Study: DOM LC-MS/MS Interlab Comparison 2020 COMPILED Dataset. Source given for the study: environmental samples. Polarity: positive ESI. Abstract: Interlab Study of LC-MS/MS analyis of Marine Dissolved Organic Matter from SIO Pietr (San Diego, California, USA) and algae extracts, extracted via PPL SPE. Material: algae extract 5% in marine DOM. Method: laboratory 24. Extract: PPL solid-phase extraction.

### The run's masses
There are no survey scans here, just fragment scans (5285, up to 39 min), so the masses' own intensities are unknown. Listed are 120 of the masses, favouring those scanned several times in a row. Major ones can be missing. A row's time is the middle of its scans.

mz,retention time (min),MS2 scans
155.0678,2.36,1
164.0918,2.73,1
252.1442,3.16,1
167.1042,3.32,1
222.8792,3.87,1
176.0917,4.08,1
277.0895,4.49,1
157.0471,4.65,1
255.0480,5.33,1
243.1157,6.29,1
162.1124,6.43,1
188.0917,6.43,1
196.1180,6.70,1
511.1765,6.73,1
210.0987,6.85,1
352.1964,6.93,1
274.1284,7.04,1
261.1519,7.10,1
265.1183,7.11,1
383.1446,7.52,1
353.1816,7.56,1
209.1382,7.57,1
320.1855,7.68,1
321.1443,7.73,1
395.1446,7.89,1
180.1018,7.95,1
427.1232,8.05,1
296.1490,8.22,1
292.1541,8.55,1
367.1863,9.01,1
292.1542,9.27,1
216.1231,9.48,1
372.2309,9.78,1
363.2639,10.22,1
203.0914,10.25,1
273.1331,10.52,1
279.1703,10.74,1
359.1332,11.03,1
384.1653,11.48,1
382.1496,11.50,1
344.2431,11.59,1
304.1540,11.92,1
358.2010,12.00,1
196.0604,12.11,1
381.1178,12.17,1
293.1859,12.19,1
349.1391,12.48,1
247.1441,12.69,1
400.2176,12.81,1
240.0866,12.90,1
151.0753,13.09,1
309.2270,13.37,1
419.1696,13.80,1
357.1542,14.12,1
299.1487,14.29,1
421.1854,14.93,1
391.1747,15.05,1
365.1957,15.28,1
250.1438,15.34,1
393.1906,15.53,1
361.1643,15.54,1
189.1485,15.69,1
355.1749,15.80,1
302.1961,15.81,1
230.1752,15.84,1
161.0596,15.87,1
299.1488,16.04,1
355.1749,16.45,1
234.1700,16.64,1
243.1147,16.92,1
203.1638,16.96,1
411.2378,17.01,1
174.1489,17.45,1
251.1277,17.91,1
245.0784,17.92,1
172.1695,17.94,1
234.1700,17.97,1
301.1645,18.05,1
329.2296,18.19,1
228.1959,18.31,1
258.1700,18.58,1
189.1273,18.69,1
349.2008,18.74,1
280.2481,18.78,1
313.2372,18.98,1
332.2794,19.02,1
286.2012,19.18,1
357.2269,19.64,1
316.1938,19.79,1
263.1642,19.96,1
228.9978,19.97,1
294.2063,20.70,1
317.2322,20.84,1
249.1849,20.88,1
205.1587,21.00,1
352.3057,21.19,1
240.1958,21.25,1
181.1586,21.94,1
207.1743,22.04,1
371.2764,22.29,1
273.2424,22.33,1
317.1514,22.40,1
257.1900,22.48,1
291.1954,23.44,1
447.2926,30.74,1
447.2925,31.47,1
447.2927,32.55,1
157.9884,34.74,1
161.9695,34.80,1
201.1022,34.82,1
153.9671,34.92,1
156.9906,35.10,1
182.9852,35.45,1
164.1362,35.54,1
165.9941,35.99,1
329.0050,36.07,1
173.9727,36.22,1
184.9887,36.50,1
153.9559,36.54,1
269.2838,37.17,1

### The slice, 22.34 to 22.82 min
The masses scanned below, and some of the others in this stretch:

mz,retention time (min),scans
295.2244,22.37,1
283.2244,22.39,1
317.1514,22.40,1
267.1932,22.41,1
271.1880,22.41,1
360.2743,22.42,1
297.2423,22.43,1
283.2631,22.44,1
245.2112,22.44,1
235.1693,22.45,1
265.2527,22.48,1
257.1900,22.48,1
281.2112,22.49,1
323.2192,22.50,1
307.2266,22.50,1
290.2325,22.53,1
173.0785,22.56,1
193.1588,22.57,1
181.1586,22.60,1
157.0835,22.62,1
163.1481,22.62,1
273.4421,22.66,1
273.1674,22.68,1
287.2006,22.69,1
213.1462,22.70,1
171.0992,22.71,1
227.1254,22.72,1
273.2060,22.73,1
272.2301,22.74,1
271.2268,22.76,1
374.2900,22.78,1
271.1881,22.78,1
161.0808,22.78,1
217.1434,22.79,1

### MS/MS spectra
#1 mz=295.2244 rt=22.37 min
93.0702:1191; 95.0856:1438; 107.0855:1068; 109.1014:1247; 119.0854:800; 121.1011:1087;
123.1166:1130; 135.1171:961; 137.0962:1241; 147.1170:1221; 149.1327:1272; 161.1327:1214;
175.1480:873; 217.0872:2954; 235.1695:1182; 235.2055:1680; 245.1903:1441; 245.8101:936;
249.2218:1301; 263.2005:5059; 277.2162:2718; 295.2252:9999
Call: By mass alone: 95.0856 C7H11+, 93.0702 C7H9+.

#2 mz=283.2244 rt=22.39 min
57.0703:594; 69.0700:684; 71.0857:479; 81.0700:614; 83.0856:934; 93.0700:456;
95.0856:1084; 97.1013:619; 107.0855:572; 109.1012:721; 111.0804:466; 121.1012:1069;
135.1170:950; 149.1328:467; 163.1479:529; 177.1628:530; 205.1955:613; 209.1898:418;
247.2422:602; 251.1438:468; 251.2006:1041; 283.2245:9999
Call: By mass alone: 83.0856 C6H11+, 81.0700 C6H9+, 71.0857 C5H11+, 69.0700 C5H9+, 57.0703 C4H9+.

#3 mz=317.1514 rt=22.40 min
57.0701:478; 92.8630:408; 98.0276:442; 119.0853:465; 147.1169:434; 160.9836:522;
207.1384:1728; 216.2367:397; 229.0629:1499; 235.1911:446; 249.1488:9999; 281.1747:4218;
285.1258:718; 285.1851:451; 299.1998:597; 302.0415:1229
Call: Ranked ion formulas (unconfirmed): C16H26ClO4+ 0.19. Losses from the precursor: HCl to 281.1747.

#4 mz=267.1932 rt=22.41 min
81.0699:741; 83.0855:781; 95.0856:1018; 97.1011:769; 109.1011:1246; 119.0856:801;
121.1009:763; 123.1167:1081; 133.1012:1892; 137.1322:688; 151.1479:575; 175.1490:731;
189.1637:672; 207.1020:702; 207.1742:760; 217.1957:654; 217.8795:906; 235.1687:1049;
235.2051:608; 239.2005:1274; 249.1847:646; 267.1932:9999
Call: Likely formula C14H28O3 ([M+Na]+, ion C14H28NaO3+). This ion alone may not settle the call.
Annotated peaks:
267.1932: C14H28NaO3+ precursor
207.1742: C14H23O+
189.1637: C14H21+
175.1490: C13H19+
151.1479: C11H19+
137.1322: C10H17+
133.1012: C10H13+
123.1167: C9H15+
121.1009: C9H13+
119.0856: C9H11+
109.1011: C8H13+
97.1011: C7H13+ loss of C7H15NaO3
95.0856: C7H11+
83.0855: C6H11+ loss of C8H17NaO3
81.0699: C6H9+

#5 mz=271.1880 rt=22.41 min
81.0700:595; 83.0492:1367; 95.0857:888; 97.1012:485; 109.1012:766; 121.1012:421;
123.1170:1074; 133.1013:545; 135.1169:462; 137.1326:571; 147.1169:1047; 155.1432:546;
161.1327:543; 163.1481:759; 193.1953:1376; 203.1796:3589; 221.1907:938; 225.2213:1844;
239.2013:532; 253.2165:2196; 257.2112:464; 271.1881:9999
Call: Unknown.

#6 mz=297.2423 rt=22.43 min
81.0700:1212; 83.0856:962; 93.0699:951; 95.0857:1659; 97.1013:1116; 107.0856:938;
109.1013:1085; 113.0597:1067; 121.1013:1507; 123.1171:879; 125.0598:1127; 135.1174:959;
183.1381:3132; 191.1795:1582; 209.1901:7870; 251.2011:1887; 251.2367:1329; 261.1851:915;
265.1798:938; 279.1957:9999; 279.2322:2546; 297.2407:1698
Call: The ion is C18H33O3+.
Annotated peaks:
297.2407: C18H33O3+ precursor
279.2322: C18H31O2+ loss of H2O
251.2367: C17H31O+ loss of CH2O2
251.2011: C16H27O2+ loss of C2H6O
209.1901: C14H25O+ loss of C4H8O2
191.1795: C14H23+ loss of C4H10O3
183.1381: C11H19O2+ loss of C7H14O
135.1174: C10H15+ loss of C8H18O3
125.0598: C7H9O2+ loss of C11H24O
123.1171: C9H15+ loss of C9H18O3
121.1013: C9H13+ loss of C9H20O3
113.0597: C6H9O2+ loss of C12H24O
109.1013: C8H13+ loss of C10H20O3
107.0856: C8H11+ loss of C10H22O3
97.1013: C7H13+
95.0857: C7H11+
93.0699: C7H9+
83.0856: C6H11+
81.0700: C6H9+

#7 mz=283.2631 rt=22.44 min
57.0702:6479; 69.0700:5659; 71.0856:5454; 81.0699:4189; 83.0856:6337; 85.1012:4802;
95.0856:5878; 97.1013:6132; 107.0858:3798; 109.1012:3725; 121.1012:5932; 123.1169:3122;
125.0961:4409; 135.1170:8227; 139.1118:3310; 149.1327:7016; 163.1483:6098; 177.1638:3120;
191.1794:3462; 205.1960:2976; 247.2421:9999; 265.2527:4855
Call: The ion is C18H35O2+.
Annotated peaks:
265.2527: C18H33O+ loss of H2O
247.2421: C18H31+ loss of 2 H2O
205.1960: C15H25+
149.1327: C11H17+
139.1118: C9H15O+ loss of C9H20O
135.1170: C10H15+
125.0961: C8H13O+ loss of C10H22O
123.1169: C9H15+ loss of C9H20O2
121.1012: C9H13+
109.1012: C8H13+ loss of C10H22O2
107.0858: C8H11+
97.1013: C7H13+ loss of C11H22O2
95.0856: C7H11+ loss of C11H24O2
85.1012: C6H13+ loss of C12H22O2
83.0856: C6H11+
81.0699: C6H9+
71.0856: C5H11+
69.0700: C5H9+
57.0702: C4H9+

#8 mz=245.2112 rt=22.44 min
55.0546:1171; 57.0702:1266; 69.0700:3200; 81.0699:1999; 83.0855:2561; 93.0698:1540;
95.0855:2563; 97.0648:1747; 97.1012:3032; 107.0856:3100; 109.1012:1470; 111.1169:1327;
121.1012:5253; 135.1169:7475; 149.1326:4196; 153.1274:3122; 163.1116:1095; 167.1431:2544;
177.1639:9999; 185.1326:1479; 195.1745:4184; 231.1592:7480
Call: Likely formula C14H28O3 ([M+H]+, ion C14H29O3+).
Annotated peaks:
195.1745: C13H23O+
177.1639: C13H21+
167.1431: C11H19O+
149.1326: C11H17+
121.1012: C9H13+
111.1169: C8H15+ loss of C6H14O3
109.1012: C8H13+
107.0856: C8H11+
97.1012: C7H13+ loss of C7H16O3
97.0648: C6H9O+
95.0855: C7H11+
93.0698: C7H9+
83.0855: C6H11+ loss of C8H18O3
81.0699: C6H9+
69.0700: C5H9+ loss of C9H20O3
57.0702: C4H9+ loss of C10H20O3
55.0546: C4H7+ loss of C10H22O3

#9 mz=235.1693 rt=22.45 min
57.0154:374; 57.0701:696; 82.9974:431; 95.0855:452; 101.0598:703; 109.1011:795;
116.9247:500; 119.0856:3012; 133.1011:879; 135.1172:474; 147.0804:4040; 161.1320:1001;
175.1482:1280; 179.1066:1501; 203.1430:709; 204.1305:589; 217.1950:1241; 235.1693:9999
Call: Likely formula C15H22O2 ([M+H]+, ion C15H23O2+).
Annotated peaks:
235.1693: C15H23O2+ precursor
203.1430: C14H19O+ loss of CH4O
179.1066: C11H15O2+ loss of C4H8
175.1482: C13H19+ loss of C2H4O2
161.1320: C12H17+ loss of C3H6O2
147.0804: C10H11O+ loss of C5H12O
135.1172: C10H15+ loss of C5H8O2
133.1011: C10H13+ loss of C5H10O2
119.0856: C9H11+ loss of C6H12O2
109.1011: C8H13+ loss of C7H10O2
101.0598: C5H9O2+ loss of C10H14
95.0855: C7H11+ loss of C8H12O2
57.0701: C4H9+ loss of C11H14O2

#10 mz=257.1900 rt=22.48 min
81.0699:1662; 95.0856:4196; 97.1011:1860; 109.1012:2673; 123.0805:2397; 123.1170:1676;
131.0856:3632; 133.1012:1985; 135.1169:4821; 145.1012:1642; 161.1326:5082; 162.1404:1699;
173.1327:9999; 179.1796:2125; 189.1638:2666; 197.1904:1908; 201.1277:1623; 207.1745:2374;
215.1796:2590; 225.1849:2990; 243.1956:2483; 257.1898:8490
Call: The ion is C18H25O+.
Annotated peaks:
257.1898: C18H25O+ precursor
215.1796: C16H23+ loss of C2H2O
207.1745: C14H23O+ loss of C4H2
201.1277: C14H17O+ loss of C4H8
189.1638: C14H21+ loss of C4H4O
173.1327: C13H17+ loss of C5H8O
162.1404: C12H18+•
161.1326: C12H17+ loss of C6H8O
145.1012: C11H13+ loss of C7H12O
135.1169: C10H15+ loss of C8H10O
133.1012: C10H13+ loss of C8H12O
131.0856: C10H11+ loss of C8H14O
123.1170: C9H15+ loss of C9H10O
123.0805: C8H11O+ loss of C10H14
109.1012: C8H13+ loss of C10H12O
97.1011: C7H13+ loss of C11H12O
95.0856: C7H11+ loss of C11H14O
81.0699: C6H9+ loss of C12H16O

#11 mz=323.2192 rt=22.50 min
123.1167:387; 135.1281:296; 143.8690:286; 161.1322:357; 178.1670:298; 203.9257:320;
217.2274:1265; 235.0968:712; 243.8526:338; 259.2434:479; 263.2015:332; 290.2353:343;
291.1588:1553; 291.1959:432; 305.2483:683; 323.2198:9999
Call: The ion is C17H32NaO4+. This ion alone may not settle the call.

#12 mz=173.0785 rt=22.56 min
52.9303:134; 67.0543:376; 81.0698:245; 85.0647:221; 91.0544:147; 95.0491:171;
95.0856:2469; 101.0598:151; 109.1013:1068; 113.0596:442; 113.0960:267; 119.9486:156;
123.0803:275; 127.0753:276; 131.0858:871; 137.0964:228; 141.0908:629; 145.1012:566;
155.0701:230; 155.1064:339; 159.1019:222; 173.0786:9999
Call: Ion formula probably C6H14NaO4+. The call may need more than this one scan.

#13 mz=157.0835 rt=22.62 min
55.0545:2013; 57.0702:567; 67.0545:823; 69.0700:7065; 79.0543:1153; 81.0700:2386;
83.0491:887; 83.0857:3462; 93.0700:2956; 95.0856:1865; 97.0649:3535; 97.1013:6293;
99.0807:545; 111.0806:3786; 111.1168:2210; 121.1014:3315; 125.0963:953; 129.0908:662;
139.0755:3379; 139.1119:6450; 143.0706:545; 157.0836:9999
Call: Likely formula C6H14O3 ([M+Na]+, ion C6H14NaO3+).

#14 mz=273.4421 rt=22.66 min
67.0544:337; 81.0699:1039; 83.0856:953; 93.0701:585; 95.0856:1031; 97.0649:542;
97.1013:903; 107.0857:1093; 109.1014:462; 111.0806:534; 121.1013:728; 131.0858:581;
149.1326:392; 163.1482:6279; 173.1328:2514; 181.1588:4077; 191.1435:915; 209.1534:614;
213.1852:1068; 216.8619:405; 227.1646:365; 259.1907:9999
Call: Not annotated.

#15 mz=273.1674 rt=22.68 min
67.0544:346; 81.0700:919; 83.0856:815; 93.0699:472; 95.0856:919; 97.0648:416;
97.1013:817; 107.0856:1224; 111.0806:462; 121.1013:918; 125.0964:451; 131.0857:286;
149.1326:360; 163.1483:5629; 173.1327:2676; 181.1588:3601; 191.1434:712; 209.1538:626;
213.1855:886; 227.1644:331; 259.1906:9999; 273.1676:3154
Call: By mass alone: 173.1327 C13H17+, 163.1483 C12H19+, 121.1013 C9H13+, 107.0856 C8H11+, 97.1013 C7H13+, 95.0856 C7H11+, 83.0856 C6H11+, 81.0700 C6H9+.

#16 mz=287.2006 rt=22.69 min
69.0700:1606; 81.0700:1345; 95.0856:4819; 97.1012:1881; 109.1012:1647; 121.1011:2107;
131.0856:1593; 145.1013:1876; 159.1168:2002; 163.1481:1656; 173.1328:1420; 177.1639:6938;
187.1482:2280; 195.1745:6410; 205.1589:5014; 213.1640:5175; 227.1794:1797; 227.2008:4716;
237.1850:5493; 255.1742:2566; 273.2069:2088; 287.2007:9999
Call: The ion is C19H27O2+.
Annotated peaks:
287.2007: C19H27O2+ precursor
255.1742: C18H23O+ loss of CH4O
237.1850: C15H25O2+ loss of C4H2
227.1794: C17H23+ loss of C2H4O2
213.1640: C16H21+ loss of C3H6O2
205.1589: C14H21O+ loss of C5H6O
195.1745: C13H23O+ loss of C6H4O
187.1482: C14H19+ loss of C5H8O2
177.1639: C13H21+ loss of C6H6O2
173.1328: C13H17+ loss of C6H10O2
163.1481: C12H19+ loss of C7H8O2
159.1168: C12H15+ loss of C7H12O2
145.1013: C11H13+ loss of C8H14O2
131.0856: C10H11+ loss of C9H16O2
121.1011: C9H13+ loss of C10H14O2
109.1012: C8H13+ loss of C11H14O2
97.1012: C7H13+ loss of C12H14O2
95.0856: C7H11+ loss of C12H16O2
81.0700: C6H9+
69.0700: C5H9+

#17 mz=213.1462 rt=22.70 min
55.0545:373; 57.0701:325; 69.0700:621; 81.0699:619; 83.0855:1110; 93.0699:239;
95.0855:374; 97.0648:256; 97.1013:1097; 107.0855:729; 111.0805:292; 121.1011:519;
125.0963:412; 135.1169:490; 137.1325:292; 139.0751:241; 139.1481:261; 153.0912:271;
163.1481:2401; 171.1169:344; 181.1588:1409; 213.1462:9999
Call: Ion formula probably C10H22NaO3+.
Annotated peaks:
213.1462: C10H22NaO3+ precursor
139.1481: C10H19+
137.1325: C10H17+
135.1169: C10H15+
125.0963: C8H13O+
121.1011: C9H13+
111.0805: C7H11O+
107.0855: C8H11+
97.1013: C7H13+
97.0648: C6H9O+
95.0855: C7H11+
93.0699: C7H9+
83.0855: C6H11+
81.0699: C6H9+
69.0700: C5H9+
57.0701: C4H9+ loss of C6H13NaO3
55.0545: C4H7+

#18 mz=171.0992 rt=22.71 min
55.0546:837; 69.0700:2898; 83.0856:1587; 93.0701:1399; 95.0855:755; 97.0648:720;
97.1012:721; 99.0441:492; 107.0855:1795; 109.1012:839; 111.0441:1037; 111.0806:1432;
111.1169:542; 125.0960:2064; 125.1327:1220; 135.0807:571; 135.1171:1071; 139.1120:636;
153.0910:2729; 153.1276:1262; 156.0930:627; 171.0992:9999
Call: By mass alone: 111.0441 C6H7O2+, 99.0441 C5H7O2+, 97.0648 C6H9O+.

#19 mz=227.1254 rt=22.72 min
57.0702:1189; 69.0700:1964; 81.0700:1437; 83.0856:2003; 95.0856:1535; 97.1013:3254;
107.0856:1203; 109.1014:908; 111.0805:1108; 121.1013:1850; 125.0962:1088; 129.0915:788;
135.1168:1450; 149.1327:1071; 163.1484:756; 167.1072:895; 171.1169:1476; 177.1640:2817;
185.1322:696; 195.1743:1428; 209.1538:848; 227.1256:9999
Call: Likely formula C10H20O4 ([M+Na]+, ion C10H20NaO4+).
Annotated peaks:
227.1256: C10H20NaO4+ precursor
167.1072: C10H15O2+
135.1168: C10H15+
129.0915: C7H13O2+ loss of C3H7NaO2
125.0962: C8H13O+
121.1013: C9H13+
111.0805: C7H11O+
109.1014: C8H13+
107.0856: C8H11+
97.1013: C7H13+ loss of C3H7NaO4
95.0856: C7H11+
83.0856: C6H11+ loss of C4H9NaO4
81.0700: C6H9+
69.0700: C5H9+ loss of C5H11NaO4
57.0702: C4H9+ loss of C6H11NaO4

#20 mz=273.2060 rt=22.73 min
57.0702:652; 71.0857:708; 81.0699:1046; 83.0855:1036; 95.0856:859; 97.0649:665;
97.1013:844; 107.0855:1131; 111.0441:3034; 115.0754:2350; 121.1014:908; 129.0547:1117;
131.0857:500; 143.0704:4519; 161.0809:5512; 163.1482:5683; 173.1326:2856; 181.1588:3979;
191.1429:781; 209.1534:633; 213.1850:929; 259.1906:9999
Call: The ion is C15H29O4+.
Annotated peaks:
259.1906: C14H27O4+ loss of CH2
213.1850: C13H25O2+ loss of C2H4O2
209.1534: C13H21O2+
191.1429: C13H19O+
181.1588: C12H21O+ loss of C3H8O3
173.1326: C13H17+
163.1482: C12H19+
161.0809: C7H13O4+ loss of C8H16
143.0704: C7H11O3+ loss of C8H18O
131.0857: C10H11+
129.0547: C6H9O3+ loss of C9H20O
121.1014: C9H13+
115.0754: C6H11O2+ loss of C9H18O2
111.0441: C6H7O2+
107.0855: C8H11+
97.1013: C7H13+ loss of C8H16O4
97.0649: C6H9O+ loss of C9H20O3
95.0856: C7H11+ loss of C8H18O4
83.0855: C6H11+ loss of C9H18O4
81.0699: C6H9+ loss of C9H20O4
71.0857: C5H11+
57.0702: C4H9+

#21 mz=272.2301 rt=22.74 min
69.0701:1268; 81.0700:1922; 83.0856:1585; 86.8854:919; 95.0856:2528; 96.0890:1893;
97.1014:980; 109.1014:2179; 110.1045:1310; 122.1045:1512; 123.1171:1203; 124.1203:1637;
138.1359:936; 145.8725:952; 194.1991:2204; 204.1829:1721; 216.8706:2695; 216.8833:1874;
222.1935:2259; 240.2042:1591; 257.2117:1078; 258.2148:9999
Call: The ion is C16H31O3+. What was isolated is the M+1 isotope of that ion.

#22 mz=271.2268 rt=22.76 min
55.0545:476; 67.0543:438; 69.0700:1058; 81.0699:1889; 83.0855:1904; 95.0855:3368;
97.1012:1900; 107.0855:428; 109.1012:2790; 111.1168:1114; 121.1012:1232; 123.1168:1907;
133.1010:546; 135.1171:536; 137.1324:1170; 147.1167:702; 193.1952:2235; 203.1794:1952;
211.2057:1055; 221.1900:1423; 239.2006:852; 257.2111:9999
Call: The ion is C16H31O3+.
Annotated peaks:
257.2111: C15H29O3+ loss of CH2
239.2006: C15H27O2+ loss of CH4O
221.1900: C15H25O+
211.2057: C14H27O+ loss of C2H4O2
203.1794: C15H23+
193.1952: C14H25+ loss of C2H6O3
147.1167: C11H15+
137.1324: C10H17+ loss of C6H14O3
135.1171: C10H15+
133.1010: C10H13+
123.1168: C9H15+ loss of C7H16O3
121.1012: C9H13+
111.1168: C8H15+ loss of C8H16O3
109.1012: C8H13+ loss of C8H18O3
107.0855: C8H11+
97.1012: C7H13+ loss of C9H18O3
95.0855: C7H11+ loss of C9H20O3
83.0855: C6H11+ loss of C10H20O3
81.0699: C6H9+ loss of C10H22O3
69.0700: C5H9+
67.0543: C5H7+
55.0545: C4H7+

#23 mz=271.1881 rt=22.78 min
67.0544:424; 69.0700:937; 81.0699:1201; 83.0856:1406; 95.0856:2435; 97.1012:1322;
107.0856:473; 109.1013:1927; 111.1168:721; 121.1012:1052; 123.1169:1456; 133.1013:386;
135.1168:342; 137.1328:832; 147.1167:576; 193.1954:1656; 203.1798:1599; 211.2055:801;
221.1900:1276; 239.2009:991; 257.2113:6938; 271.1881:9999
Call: By mass alone: 69.0700 C5H9+, 67.0544 C5H7+.

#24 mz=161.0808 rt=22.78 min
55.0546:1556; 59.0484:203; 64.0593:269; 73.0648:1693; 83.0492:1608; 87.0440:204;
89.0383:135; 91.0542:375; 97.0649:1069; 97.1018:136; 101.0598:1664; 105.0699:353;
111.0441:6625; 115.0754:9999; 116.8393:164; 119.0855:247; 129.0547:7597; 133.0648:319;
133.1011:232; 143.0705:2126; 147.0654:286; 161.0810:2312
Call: The ion is C7H13O4+.
Annotated peaks:
161.0810: C7H13O4+ precursor
143.0705: C7H11O3+ loss of H2O
129.0547: C6H9O3+ loss of CH4O
115.0754: C6H11O2+ loss of CH2O2
111.0441: C6H7O2+
101.0598: C5H9O2+ loss of C2H4O2
97.0649: C6H9O+ loss of CH2O2 + H2O
83.0492: C5H7O+ loss of C2H6O3
73.0648: C4H9O+ loss of C3H4O3
55.0546: C4H7+ loss of C3H6O4

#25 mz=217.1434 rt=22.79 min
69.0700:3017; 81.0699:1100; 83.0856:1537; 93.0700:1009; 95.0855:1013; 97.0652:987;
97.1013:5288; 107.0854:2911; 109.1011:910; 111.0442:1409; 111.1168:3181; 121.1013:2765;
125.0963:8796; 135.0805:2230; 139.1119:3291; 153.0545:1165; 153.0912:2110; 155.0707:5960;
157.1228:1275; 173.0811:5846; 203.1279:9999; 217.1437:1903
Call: Likely formula C11H20O4 ([M+H]+, ion C11H21O4+).
Annotated peaks:
217.1437: C11H21O4+ precursor
203.1279: C10H19O4+ loss of CH2
173.0811: C8H13O4+ loss of C3H8
157.1228: C9H17O2+ loss of C2H4O2
155.0707: C8H11O3+
153.0912: C9H13O2+
139.1119: C9H15O+ loss of C2H6O3
135.0805: C9H11O+
125.0963: C8H13O+ loss of C3H8O3
121.1013: C9H13+
111.1168: C8H15+ loss of C3H6O4
111.0442: C6H7O2+
109.1011: C8H13+ loss of C3H8O4
107.0854: C8H11+
97.1013: C7H13+ loss of C4H8O4
97.0652: C6H9O+ loss of C5H12O3
95.0855: C7H11+ loss of C4H10O4
93.0700: C7H9+
83.0856: C6H11+ loss of C5H10O4
81.0699: C6H9+ loss of C5H12O4
69.0700: C5H9+ loss of C6H12O4

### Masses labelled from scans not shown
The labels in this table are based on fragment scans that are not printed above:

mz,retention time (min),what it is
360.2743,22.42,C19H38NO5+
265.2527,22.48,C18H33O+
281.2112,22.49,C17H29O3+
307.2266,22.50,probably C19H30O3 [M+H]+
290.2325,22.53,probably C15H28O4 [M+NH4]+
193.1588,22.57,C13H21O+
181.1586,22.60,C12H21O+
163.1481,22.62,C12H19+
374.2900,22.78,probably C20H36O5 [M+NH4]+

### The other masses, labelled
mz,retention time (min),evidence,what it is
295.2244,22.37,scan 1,unassigned
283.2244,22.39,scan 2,unassigned
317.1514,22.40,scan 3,unassigned
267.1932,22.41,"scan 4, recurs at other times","probably C14H28O3 [M+Na]+ (perhaps background, or a peak's tail)"
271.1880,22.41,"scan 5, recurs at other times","unassigned (perhaps background, or a peak's tail)"
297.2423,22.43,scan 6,C18H33O3+
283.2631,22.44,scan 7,C18H35O2+
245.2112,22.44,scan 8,probably C14H28O3 [M+H]+
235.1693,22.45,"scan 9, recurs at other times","probably C15H22O2 [M+H]+ (perhaps background, or a peak's tail)"
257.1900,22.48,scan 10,C18H25O+
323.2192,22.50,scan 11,probably C17H32NaO4+
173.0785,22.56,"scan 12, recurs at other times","tentatively C6H14NaO4+ (perhaps background, or a peak's tail)"
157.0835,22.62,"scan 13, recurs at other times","probably C6H14O3 [M+Na]+ (perhaps background, or a peak's tail)"
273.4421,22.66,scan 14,unassigned
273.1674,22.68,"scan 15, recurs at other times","unassigned (perhaps background, or a peak's tail)"
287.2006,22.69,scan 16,C19H27O2+
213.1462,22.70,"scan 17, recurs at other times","tentatively C10H22NaO3+ (perhaps background, or a peak's tail)"
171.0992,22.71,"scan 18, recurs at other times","unassigned (perhaps background, or a peak's tail)"
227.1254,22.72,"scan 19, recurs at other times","probably C10H20O4 [M+Na]+ (perhaps background, or a peak's tail)"
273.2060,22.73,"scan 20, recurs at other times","C15H29O4+ (perhaps background, or a peak's tail)"
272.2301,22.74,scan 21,perhaps an isotope peak of C16H31O3+
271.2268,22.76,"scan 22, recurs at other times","C16H31O3+ (perhaps background, or a peak's tail)"
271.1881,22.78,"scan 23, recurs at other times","unassigned (perhaps background, or a peak's tail)"
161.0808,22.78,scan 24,C7H13O4+
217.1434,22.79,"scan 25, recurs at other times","probably C11H20O4 [M+H]+ (perhaps background, or a peak's tail)"